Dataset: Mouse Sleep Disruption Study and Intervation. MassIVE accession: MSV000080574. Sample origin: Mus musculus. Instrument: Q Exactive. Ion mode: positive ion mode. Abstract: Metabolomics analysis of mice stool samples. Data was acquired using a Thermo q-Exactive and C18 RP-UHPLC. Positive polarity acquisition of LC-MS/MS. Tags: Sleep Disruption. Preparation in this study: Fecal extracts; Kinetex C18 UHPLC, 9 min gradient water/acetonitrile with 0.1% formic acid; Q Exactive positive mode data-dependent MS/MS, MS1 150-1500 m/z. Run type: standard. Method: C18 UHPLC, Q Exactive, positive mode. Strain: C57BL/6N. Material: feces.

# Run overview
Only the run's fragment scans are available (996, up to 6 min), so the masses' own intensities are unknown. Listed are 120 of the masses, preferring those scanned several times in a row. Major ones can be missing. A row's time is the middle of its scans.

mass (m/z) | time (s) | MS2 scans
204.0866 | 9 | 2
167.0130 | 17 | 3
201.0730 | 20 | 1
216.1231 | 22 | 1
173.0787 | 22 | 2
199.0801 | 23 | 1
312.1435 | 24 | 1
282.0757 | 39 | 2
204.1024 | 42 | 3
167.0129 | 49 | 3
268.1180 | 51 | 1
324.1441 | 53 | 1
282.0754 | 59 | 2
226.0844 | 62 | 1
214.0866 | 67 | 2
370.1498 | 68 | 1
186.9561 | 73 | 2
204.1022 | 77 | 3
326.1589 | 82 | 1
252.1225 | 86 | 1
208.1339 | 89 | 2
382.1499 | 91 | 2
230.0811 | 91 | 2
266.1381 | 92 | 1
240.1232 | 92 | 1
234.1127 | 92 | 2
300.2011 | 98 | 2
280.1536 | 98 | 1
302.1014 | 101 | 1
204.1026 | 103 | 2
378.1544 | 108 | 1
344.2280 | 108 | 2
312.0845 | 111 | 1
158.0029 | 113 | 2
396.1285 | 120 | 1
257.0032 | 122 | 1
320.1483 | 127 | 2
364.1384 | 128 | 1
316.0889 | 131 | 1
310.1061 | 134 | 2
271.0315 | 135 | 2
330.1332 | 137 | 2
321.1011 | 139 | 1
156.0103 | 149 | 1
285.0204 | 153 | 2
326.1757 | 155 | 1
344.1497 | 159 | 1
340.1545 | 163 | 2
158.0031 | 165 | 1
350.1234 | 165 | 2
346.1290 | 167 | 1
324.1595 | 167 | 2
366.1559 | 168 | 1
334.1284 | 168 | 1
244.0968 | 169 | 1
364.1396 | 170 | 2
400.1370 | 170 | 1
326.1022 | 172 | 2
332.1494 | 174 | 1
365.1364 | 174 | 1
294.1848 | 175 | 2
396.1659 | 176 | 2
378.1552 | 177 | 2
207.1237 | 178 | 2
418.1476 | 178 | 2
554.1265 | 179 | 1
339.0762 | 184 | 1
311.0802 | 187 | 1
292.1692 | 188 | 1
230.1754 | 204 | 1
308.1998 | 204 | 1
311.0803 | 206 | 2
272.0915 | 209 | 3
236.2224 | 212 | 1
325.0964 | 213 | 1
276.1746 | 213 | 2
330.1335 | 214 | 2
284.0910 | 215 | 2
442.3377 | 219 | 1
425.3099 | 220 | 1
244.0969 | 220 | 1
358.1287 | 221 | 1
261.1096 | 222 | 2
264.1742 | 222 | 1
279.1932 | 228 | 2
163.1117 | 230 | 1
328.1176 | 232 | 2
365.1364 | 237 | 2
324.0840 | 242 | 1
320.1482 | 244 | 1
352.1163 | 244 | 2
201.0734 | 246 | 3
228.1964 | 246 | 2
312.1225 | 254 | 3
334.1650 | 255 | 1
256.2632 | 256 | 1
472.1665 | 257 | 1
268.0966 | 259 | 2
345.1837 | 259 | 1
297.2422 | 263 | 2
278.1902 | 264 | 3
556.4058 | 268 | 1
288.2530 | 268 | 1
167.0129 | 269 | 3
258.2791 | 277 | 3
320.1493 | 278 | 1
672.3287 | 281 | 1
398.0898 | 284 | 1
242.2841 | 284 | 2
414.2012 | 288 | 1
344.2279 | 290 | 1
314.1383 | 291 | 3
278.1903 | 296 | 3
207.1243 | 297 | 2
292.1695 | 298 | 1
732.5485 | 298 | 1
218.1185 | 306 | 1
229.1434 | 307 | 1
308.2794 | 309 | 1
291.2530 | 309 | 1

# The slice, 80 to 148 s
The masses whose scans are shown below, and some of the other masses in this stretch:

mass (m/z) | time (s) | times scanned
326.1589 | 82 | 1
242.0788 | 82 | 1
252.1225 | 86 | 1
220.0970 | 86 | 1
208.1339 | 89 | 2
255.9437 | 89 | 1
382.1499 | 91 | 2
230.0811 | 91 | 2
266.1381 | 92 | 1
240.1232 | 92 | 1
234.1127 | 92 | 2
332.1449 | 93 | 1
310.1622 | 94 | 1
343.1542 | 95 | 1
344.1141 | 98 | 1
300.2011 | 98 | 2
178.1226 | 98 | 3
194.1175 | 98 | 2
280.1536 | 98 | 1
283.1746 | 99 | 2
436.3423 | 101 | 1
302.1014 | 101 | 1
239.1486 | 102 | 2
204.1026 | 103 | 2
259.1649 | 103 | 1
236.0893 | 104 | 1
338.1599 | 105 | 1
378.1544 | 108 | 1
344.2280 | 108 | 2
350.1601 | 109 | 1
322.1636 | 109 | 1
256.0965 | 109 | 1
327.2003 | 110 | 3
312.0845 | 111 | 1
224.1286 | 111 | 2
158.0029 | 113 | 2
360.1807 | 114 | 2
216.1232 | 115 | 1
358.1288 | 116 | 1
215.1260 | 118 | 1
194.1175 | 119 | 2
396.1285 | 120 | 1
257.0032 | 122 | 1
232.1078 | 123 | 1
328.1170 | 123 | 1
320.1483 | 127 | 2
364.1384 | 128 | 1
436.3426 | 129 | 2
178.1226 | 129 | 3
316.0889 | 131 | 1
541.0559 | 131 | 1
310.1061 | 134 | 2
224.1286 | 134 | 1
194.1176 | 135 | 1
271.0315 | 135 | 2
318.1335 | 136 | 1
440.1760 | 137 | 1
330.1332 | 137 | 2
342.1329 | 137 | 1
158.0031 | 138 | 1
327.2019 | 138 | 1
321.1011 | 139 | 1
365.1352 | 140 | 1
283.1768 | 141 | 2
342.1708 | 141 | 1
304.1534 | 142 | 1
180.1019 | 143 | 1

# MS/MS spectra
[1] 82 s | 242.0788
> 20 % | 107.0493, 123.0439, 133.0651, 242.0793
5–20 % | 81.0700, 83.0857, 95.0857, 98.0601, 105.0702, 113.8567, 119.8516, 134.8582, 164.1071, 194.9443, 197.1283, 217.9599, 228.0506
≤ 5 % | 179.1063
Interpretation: Ion C12H13NNaO3+, likely [M+Na]+ of C12H13NO3; structure open. This ion alone may not settle the call.
Assigned peaks:
  242.0793 = precursor
  133.0651 = C9H9O+
  123.0439 = C7H7O2+
  107.0493 = C7H7O+
  105.0702 = C8H9+
  98.0601 = C5H8NO+
  95.0857 = C7H11+
  83.0857 = C6H11+
  81.0700 = C6H9+

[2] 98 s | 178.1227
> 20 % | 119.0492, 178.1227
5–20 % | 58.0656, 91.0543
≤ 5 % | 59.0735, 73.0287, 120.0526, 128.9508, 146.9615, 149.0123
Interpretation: The ion is C11H16NO+. Likely class: Benzene and substituted derivatives.
Assigned peaks:
  178.1227 = precursor
  119.0492 = C8H7O+ loss of C3H9N
  91.0543 = C7H7+ loss of C4H9NO
  58.0656 = C3H8N+
Candidates for C11H16NO [M]+, with the chance of each:
  (3-formylphenyl)methyl-trimethylazanium, C[N+](C)(C)Cc1cccc(C=O)c1, p=34%
  (2-formylphenyl)methyl-trimethylazanium, C[N+](C)(C)Cc1ccccc1C=O, p=27%
  trimethyl(phenacyl)azanium, C[N+](C)(C)CC(=O)c1ccccc1, p=16%
  (4-formylphenyl)methyl-trimethylazanium, C[N+](C)(C)Cc1ccc(C=O)cc1, p=4%
  not listed, p=19%

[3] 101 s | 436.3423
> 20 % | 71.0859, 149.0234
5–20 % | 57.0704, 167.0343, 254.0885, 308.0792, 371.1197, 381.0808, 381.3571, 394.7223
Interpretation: Ion C26H46NO4+, likely [M+NH4]+ of C26H42O4; structure open. Likely class: Benzene and substituted derivatives.
Assigned peaks:
  167.0343 = C8H7O4+
  149.0234 = C8H5O3+
  71.0859 = C5H11+
  57.0704 = C4H9+
Candidates for C26H42O4 [M+NH4]+, with the chance of each:
  Dinonyl phthalate, CCCCCCCCCOC(=O)c1ccccc1C(=O)OCCCCCCCCC, p=11%
  Octyl decyl phthalate, CCCCCCCCCCOC(=O)c1ccccc1C(=O)OCCCCCCCC, p=5%
  1-O-heptyl 2-O-undecyl benzene-1,2-dicarboxylate, CCCCCCCCCCCOC(=O)c1ccccc1C(=O)OCCCCCCC, p=4%
  bis(2-ethylheptyl) benzene-1,2-dicarboxylate, CCCCCC(CC)COC(=O)c1ccccc1C(=O)OCC(CC)CCCCC, p=3%
  not listed, p=77%

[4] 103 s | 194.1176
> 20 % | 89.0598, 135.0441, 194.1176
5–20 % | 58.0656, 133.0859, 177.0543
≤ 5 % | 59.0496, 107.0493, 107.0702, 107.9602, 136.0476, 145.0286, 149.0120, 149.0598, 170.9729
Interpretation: The ion is C11H16NO2+.
Assigned peaks:
  194.1176 = precursor
  149.0598 = C9H9O2+ loss of C2H7N
  135.0441 = C8H7O2+ loss of C3H9N
  107.0493 = C7H7O+ loss of C4H9NO
  59.0496 = C3H7O+
  58.0656 = C3H8N+
Candidates for C11H16NO2 [M]+, with the chance of each:
  (4-carboxyphenyl)methyl-trimethylazanium, C[N+](C)(C)Cc1ccc(C(=O)O)cc1, p=10%
  not listed, p=90%

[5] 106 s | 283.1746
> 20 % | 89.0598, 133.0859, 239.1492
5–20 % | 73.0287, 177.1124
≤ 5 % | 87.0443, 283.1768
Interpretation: Putatively Hexaethylene glycol (C12H26O7, [M+H]+): C(CO)OCCOCCOCCOCCOCCO. Belongs to Organooxygen compounds.
Assigned peaks:
  283.1768 = precursor
  239.1492 = C10H23O6+ loss of C2H4O
  177.1124 = C8H17O4+ (piece *CCOCCOCCOCCO)
  133.0859 = C6H13O3+ (piece *CCOCCOCCO)
  89.0598 = C4H9O2+ (piece *CCOCCO)
  87.0443 = C4H7O2+

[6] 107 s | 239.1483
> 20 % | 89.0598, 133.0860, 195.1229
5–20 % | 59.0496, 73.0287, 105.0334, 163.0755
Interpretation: The ion is C10H23O6+. Likely class: Organooxygen compounds. Possibly formed in the source.
Assigned peaks:
  195.1229 = C8H19O5+ loss of C2H4O
  133.0860 = C6H13O3+
  105.0334 = C7H5O+
  89.0598 = C4H9O2+
  73.0287 = C3H5O2+
  59.0496 = C3H7O+

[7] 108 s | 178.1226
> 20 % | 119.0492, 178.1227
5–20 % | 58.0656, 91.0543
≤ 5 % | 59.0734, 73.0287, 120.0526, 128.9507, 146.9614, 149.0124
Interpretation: The ion is C11H16NO+. Likely class: Benzene and substituted derivatives.
Assigned peaks:
  178.1227 = precursor
  119.0492 = C8H7O+ loss of C3H9N
  91.0543 = C7H7+ loss of C4H9NO
  58.0656 = C3H8N+
Candidates for C11H16NO [M]+, with the chance of each:
  (3-formylphenyl)methyl-trimethylazanium, C[N+](C)(C)Cc1cccc(C=O)c1, p=34%
  (2-formylphenyl)methyl-trimethylazanium, C[N+](C)(C)Cc1ccccc1C=O, p=27%
  trimethyl(phenacyl)azanium, C[N+](C)(C)CC(=O)c1ccccc1, p=16%
  (4-formylphenyl)methyl-trimethylazanium, C[N+](C)(C)Cc1ccc(C=O)cc1, p=4%
  not listed, p=19%

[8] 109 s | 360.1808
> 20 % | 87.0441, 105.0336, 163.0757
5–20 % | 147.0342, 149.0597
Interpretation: The ion is C20H26NO5+.
Assigned peaks:
  163.0757 = C10H11O2+
  149.0597 = C9H9O2+
  105.0336 = C7H5O+
  87.0441 = C4H7O2+

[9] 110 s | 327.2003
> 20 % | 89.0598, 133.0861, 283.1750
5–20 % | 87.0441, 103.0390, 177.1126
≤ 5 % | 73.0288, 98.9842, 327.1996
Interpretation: [M+H]+ of C14H30O8: heptaethylene glycol, OCCOCCOCCOCCOCCOCCOCCO. Likely class: Organooxygen compounds.
Assigned peaks:
  327.1996 = precursor
  283.1750 = C12H27O7+ loss of C2H4O
  177.1126 = C8H17O4+ (piece *CCOCCOCCOCCO)
  133.0861 = C6H13O3+ (piece *CCOCCOCCO)
  103.0390 = C4H7O3+
  89.0598 = C4H9O2+ (piece *CCOCCO)
  87.0441 = C4H7O2+
  73.0288 = C3H5O2+
Candidates for C14H30O8 [M+H]+, with the chance of each:
  heptaethylene glycol, OCCOCCOCCOCCOCCOCCOCCO, p=99%
  not listed, p=1%

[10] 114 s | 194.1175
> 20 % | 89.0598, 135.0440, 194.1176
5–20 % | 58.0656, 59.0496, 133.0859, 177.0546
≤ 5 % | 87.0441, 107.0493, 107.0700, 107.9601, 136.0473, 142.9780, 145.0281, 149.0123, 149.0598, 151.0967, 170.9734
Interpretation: The ion is C11H16NO2+.
Assigned peaks:
  194.1176 = precursor
  149.0598 = C9H9O2+ loss of C2H7N
  135.0440 = C8H7O2+ loss of C3H9N
  107.0493 = C7H7O+ loss of C4H9NO
  87.0441 = C4H7O2+
  59.0496 = C3H7O+
  58.0656 = C3H8N+
Candidates for C11H16NO2 [M]+, with the chance of each:
  (4-carboxyphenyl)methyl-trimethylazanium, C[N+](C)(C)Cc1ccc(C(=O)O)cc1, p=10%
  not listed, p=90%

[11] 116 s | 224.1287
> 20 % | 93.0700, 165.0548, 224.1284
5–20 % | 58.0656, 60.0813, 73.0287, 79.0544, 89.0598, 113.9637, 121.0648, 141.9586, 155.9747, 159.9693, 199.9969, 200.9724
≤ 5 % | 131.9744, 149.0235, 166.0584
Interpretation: The ion is C12H18NO3+.
Assigned peaks:
  224.1284 = precursor
  165.0548 = C9H9O3+ loss of C3H9N
  121.0648 = C8H9O+
  93.0700 = C7H9+
  79.0544 = C6H7+
  73.0287 = C3H5O2+
  60.0813 = C3H10N+
  58.0656 = C3H8N+

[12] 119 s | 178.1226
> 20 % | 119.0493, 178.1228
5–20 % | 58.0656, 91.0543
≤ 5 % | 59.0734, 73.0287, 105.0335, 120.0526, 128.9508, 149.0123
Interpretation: The ion is C11H16NO+. Likely class: Benzene and substituted derivatives.
Assigned peaks:
  178.1228 = precursor
  119.0493 = C8H7O+ loss of C3H9N
  91.0543 = C7H7+ loss of C4H9NO
  58.0656 = C3H8N+
Candidates for C11H16NO [M]+, with the chance of each:
  (3-formylphenyl)methyl-trimethylazanium, C[N+](C)(C)Cc1cccc(C=O)c1, p=34%
  (2-formylphenyl)methyl-trimethylazanium, C[N+](C)(C)Cc1ccccc1C=O, p=27%
  trimethyl(phenacyl)azanium, C[N+](C)(C)CC(=O)c1ccccc1, p=16%
  (4-formylphenyl)methyl-trimethylazanium, C[N+](C)(C)Cc1ccc(C=O)cc1, p=4%
  not listed, p=19%

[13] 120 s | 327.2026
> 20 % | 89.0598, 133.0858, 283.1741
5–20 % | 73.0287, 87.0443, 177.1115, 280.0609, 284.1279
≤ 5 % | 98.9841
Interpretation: [M+H]+ of C14H30O8: heptaethylene glycol, OCCOCCOCCOCCOCCOCCOCCO. Likely class: Organooxygen compounds.
Assigned peaks:
  283.1741 = C12H27O7+ loss of C2H4O
  177.1115 = C8H17O4+ (piece *CCOCCOCCOCCO)
  133.0858 = C6H13O3+ (piece *CCOCCOCCO)
  89.0598 = C4H9O2+ (piece *CCOCCO)
  87.0443 = C4H7O2+
  73.0287 = C3H5O2+
Candidates for C14H30O8 [M+H]+, with the chance of each:
  heptaethylene glycol, OCCOCCOCCOCCOCCOCCOCCO, p=99%
  not listed, p=1%

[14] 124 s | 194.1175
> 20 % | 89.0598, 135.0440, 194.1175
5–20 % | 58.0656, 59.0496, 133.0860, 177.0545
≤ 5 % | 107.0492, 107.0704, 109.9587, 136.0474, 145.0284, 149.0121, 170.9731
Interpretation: The ion is C11H16NO2+.
Assigned peaks:
  194.1175 = precursor
  135.0440 = C8H7O2+ loss of C3H9N
  107.0492 = C7H7O+ loss of C4H9NO
  59.0496 = C3H7O+
  58.0656 = C3H8N+
Candidates for C11H16NO2 [M]+, with the chance of each:
  (4-carboxyphenyl)methyl-trimethylazanium, C[N+](C)(C)Cc1ccc(C(=O)O)cc1, p=10%
  not listed, p=90%

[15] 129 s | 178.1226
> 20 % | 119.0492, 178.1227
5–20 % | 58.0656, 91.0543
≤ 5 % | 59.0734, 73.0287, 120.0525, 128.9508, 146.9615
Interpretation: The ion is C11H16NO+. Likely class: Benzene and substituted derivatives.
Assigned peaks:
  178.1227 = precursor
  119.0492 = C8H7O+ loss of C3H9N
  91.0543 = C7H7+ loss of C4H9NO
  58.0656 = C3H8N+
Candidates for C11H16NO [M]+, with the chance of each:
  (3-formylphenyl)methyl-trimethylazanium, C[N+](C)(C)Cc1cccc(C=O)c1, p=34%
  (2-formylphenyl)methyl-trimethylazanium, C[N+](C)(C)Cc1ccccc1C=O, p=27%
  trimethyl(phenacyl)azanium, C[N+](C)(C)CC(=O)c1ccccc1, p=16%
  (4-formylphenyl)methyl-trimethylazanium, C[N+](C)(C)Cc1ccc(C=O)cc1, p=4%
  not listed, p=19%

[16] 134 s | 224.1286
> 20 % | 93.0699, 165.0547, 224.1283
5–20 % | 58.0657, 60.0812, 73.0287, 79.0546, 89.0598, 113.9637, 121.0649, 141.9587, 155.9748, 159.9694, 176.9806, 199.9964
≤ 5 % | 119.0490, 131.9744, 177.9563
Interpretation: The ion is C12H18NO3+.
Assigned peaks:
  224.1283 = precursor
  165.0547 = C9H9O3+ loss of C3H9N
  121.0649 = C8H9O+
  119.0490 = C8H7O+
  93.0699 = C7H9+
  79.0546 = C6H7+
  73.0287 = C3H5O2+
  60.0812 = C3H10N+
  58.0657 = C3H8N+

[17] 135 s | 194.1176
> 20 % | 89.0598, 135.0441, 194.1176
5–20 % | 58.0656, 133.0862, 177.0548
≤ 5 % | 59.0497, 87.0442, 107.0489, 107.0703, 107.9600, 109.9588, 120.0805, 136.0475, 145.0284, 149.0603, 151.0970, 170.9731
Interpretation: The ion is C11H16NO2+.
Assigned peaks:
  194.1176 = precursor
  135.0441 = C8H7O2+ loss of C3H9N
  120.0805 = C8H10N+ loss of C3H6O2
  107.0489 = C7H7O+ loss of C4H9NO
  87.0442 = C4H7O2+
  59.0497 = C3H7O+
  58.0656 = C3H8N+
Candidates for C11H16NO2 [M]+, with the chance of each:
  (4-carboxyphenyl)methyl-trimethylazanium, C[N+](C)(C)Cc1ccc(C(=O)O)cc1, p=10%
  not listed, p=90%

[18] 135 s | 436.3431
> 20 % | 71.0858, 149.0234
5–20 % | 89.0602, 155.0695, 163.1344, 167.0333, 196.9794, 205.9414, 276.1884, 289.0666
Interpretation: Ion C26H46NO4+, likely [M+NH4]+ of C26H42O4; structure open. Likely class: Benzene and substituted derivatives.
Assigned peaks:
  167.0333 = C8H7O4+
  155.0695 = C8H11O3+
  149.0234 = C8H5O3+
  71.0858 = C5H11+
Candidates for C26H42O4 [M+NH4]+, with the chance of each:
  Dinonyl phthalate, CCCCCCCCCOC(=O)c1ccccc1C(=O)OCCCCCCCCC, p=11%
  Octyl decyl phthalate, CCCCCCCCCCOC(=O)c1ccccc1C(=O)OCCCCCCCC, p=5%
  1-O-heptyl 2-O-undecyl benzene-1,2-dicarboxylate, CCCCCCCCCCCOC(=O)c1ccccc1C(=O)OCCCCCCC, p=4%
  bis(2-ethylheptyl) benzene-1,2-dicarboxylate, CCCCCC(CC)COC(=O)c1ccccc1C(=O)OCC(CC)CCCCC, p=3%
  not listed, p=77%

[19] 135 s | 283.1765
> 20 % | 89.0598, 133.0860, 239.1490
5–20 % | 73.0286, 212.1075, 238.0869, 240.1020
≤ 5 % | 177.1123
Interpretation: Formula C12H26O7, ion [M+H]+. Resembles Hexaethylene glycol (OCCOCCOCCOCCOCCOCCO) but not peak for peak; possibly an isomer. (Organic oxygen compounds / Organooxygen compounds).
Assigned peaks:
  239.1490 = C10H23O6+ loss of C2H4O
  177.1123 = C8H17O4+
  133.0860 = C6H13O3+
  89.0598 = C4H9O2+

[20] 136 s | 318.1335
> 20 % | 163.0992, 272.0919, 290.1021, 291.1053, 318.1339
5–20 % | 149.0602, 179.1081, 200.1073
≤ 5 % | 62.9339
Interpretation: Ion C17H20NO5+, likely [M+H]+ of C17H19NO5; structure open.
Assigned peaks:
  318.1339 = precursor
  290.1021 = C15H16NO5+ loss of C2H4
  272.0919 = C15H14NO4+ loss of C2H6O
  200.1073 = C13H14NO+
  179.1081 = C11H15O2+
  163.0992 = C10H13NO+•
  149.0602 = C9H9O2+

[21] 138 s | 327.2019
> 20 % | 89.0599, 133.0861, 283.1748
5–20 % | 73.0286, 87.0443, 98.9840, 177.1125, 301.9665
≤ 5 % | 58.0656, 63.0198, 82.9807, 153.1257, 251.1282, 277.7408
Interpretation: [M+H]+ of C14H30O8: heptaethylene glycol, OCCOCCOCCOCCOCCOCCOCCO. Likely class: Organooxygen compounds.
Assigned peaks:
  283.1748 = C12H27O7+ loss of C2H4O
  177.1125 = C8H17O4+ (piece *CCOCCOCCOCCO)
  133.0861 = C6H13O3+ (piece *CCOCCOCCO)
  89.0599 = C4H9O2+ (piece *CCOCCO)
  87.0443 = C4H7O2+
  73.0286 = C3H5O2+
Candidates for C14H30O8 [M+H]+, with the chance of each:
  heptaethylene glycol, OCCOCCOCCOCCOCCOCCOCCO, p=99%
  not listed, p=1%

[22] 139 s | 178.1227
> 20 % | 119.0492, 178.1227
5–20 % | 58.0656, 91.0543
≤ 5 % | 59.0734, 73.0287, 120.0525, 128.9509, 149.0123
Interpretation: The ion is C11H16NO+. Likely class: Benzene and substituted derivatives.
Assigned peaks:
  178.1227 = precursor
  119.0492 = C8H7O+ loss of C3H9N
  91.0543 = C7H7+ loss of C4H9NO
  58.0656 = C3H8N+
Candidates for C11H16NO [M]+, with the chance of each:
  (3-formylphenyl)methyl-trimethylazanium, C[N+](C)(C)Cc1cccc(C=O)c1, p=34%
  (2-formylphenyl)methyl-trimethylazanium, C[N+](C)(C)Cc1ccccc1C=O, p=27%
  trimethyl(phenacyl)azanium, C[N+](C)(C)CC(=O)c1ccccc1, p=16%
  (4-formylphenyl)methyl-trimethylazanium, C[N+](C)(C)Cc1ccc(C=O)cc1, p=4%
  not listed, p=19%

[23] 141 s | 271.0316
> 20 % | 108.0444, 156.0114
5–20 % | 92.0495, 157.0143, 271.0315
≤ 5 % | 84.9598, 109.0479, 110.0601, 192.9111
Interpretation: C9H10N4O2S2, seen as [M+H]+. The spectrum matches sulfamethizole, N(c1nnc(C)s1)S(=O)(=O)c1ccc(N)cc1 (MSI level 2). Class: Benzenoids > Benzene and substituted derivatives.
Assigned peaks:
  271.0315 = precursor
  156.0114 = C6H6NO2S+ (piece *S(=O)(=O)c1ccc(N)cc1)
  110.0601 = C6H8NO+
  108.0444 = C6H6NO+
  92.0495 = C6H6N+ (piece *c1ccc(N)cc1)

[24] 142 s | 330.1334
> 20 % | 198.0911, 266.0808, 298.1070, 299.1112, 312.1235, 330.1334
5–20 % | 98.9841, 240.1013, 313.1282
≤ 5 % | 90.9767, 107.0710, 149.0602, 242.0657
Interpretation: Ion C18H20NO5+, likely [M+H]+ of C18H19NO5; structure open.
Assigned peaks:
  330.1334 = precursor
  312.1235 = C18H18NO4+ loss of H2O
  298.1070 = C17H16NO4+ loss of CH4O
  266.0808 = C16H12NO3+
  240.1013 = C15H14NO2+ loss of C3H6O3
  198.0911 = C13H12NO+
  149.0602 = C9H9O2+

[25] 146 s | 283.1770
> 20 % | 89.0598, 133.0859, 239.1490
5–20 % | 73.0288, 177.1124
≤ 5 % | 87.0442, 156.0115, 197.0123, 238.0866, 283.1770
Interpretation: Ion C12H27O7+, likely [M+H]+ of C12H26O7; structure open.
Assigned peaks:
  283.1770 = precursor
  239.1490 = C10H23O6+ loss of C2H4O
  177.1124 = C8H17O4+
  133.0859 = C6H13O3+
  89.0598 = C4H9O2+
  87.0442 = C4H7O2+
  73.0288 = C3H5O2+
Candidates for C12H26O7 [M+H]+, with the chance of each:
  Hexaethylene glycol, OCCOCCOCCOCCOCCOCCO, p=39%
  not listed, p=61%

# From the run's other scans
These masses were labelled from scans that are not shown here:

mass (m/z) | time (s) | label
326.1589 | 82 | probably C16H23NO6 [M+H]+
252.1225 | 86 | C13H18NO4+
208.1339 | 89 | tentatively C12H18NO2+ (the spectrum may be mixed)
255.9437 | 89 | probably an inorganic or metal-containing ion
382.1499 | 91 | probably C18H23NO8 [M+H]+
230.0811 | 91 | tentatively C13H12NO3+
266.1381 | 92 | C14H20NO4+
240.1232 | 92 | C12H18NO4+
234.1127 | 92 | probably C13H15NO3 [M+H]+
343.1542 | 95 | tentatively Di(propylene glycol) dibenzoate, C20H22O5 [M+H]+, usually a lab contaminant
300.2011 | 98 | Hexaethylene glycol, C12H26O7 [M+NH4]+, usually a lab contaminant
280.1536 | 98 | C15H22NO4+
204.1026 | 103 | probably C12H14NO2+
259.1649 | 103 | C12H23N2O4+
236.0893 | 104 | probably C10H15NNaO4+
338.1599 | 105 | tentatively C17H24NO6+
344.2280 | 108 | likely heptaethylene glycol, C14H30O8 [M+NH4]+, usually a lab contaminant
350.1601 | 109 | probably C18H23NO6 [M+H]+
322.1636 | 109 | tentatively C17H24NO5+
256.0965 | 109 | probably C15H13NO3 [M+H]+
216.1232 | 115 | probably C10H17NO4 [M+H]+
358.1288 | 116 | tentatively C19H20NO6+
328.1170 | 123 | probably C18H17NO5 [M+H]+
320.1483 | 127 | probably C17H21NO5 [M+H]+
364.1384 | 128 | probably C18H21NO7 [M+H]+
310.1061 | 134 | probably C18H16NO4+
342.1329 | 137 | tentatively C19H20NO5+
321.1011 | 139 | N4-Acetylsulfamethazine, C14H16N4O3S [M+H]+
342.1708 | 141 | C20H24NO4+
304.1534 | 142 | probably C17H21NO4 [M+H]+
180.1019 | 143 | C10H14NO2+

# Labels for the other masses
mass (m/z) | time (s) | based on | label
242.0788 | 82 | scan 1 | probably C12H13NO3 [M+Na]+
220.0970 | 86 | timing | probably [M+H]+ of the molecule that gives 242.0788 (C12H13NO3)
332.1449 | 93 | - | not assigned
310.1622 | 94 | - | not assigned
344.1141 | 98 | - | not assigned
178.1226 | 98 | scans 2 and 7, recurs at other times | C11H16NO+ (perhaps background, or a peak's tail)
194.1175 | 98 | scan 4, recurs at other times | C11H16NO2+ (perhaps background, or a peak's tail)
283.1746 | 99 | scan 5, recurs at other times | putatively Hexaethylene glycol, C12H26O7 [M+H]+, usually a lab contaminant (perhaps background, or a peak's tail)
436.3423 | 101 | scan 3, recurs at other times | probably C26H42O4 [M+NH4]+ (perhaps background, or a peak's tail)
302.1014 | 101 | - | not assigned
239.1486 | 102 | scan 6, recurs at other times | C10H23O6+ (perhaps background, or a peak's tail)
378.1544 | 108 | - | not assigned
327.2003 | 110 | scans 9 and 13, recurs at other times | heptaethylene glycol, C14H30O8 [M+H]+, usually a lab contaminant (perhaps background, or a peak's tail)
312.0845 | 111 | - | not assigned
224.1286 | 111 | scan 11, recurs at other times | C12H18NO3+ (perhaps background, or a peak's tail)
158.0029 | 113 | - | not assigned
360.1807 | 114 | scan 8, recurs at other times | C20H26NO5+ (perhaps background, or a peak's tail)
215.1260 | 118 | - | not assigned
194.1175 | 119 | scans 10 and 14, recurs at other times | C11H16NO2+ (perhaps background, or a peak's tail)
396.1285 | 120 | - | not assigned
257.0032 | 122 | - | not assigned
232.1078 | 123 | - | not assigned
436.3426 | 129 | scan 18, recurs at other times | probably C26H42O4 [M+NH4]+ (perhaps background, or a peak's tail)
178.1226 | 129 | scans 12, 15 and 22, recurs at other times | C11H16NO+ (perhaps background, or a peak's tail)
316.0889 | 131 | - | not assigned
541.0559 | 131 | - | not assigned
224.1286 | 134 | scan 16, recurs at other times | C12H18NO3+ (perhaps background, or a peak's tail)
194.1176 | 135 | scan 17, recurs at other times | C11H16NO2+ (perhaps background, or a peak's tail)
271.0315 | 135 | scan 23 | putatively sulfamethizole, C9H10N4O2S2 [M+H]+, often an added standard
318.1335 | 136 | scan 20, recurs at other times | probably C17H19NO5 [M+H]+ (perhaps background, or a peak's tail)
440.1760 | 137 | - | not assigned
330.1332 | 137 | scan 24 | probably C18H19NO5 [M+H]+
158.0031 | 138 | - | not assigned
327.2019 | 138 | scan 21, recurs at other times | heptaethylene glycol, C14H30O8 [M+H]+, usually a lab contaminant (perhaps background, or a peak's tail)
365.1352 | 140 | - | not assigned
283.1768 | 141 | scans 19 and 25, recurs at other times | tentatively Hexaethylene glycol or an isomer, C12H26O7 [M+H]+, usually a lab contaminant (perhaps background, or a peak's tail)

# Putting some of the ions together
- At 82 s, 2 masses probably come from one molecule, C12H13NO3: 242.0788 [M+Na]+ and 220.0970 [M+H]+.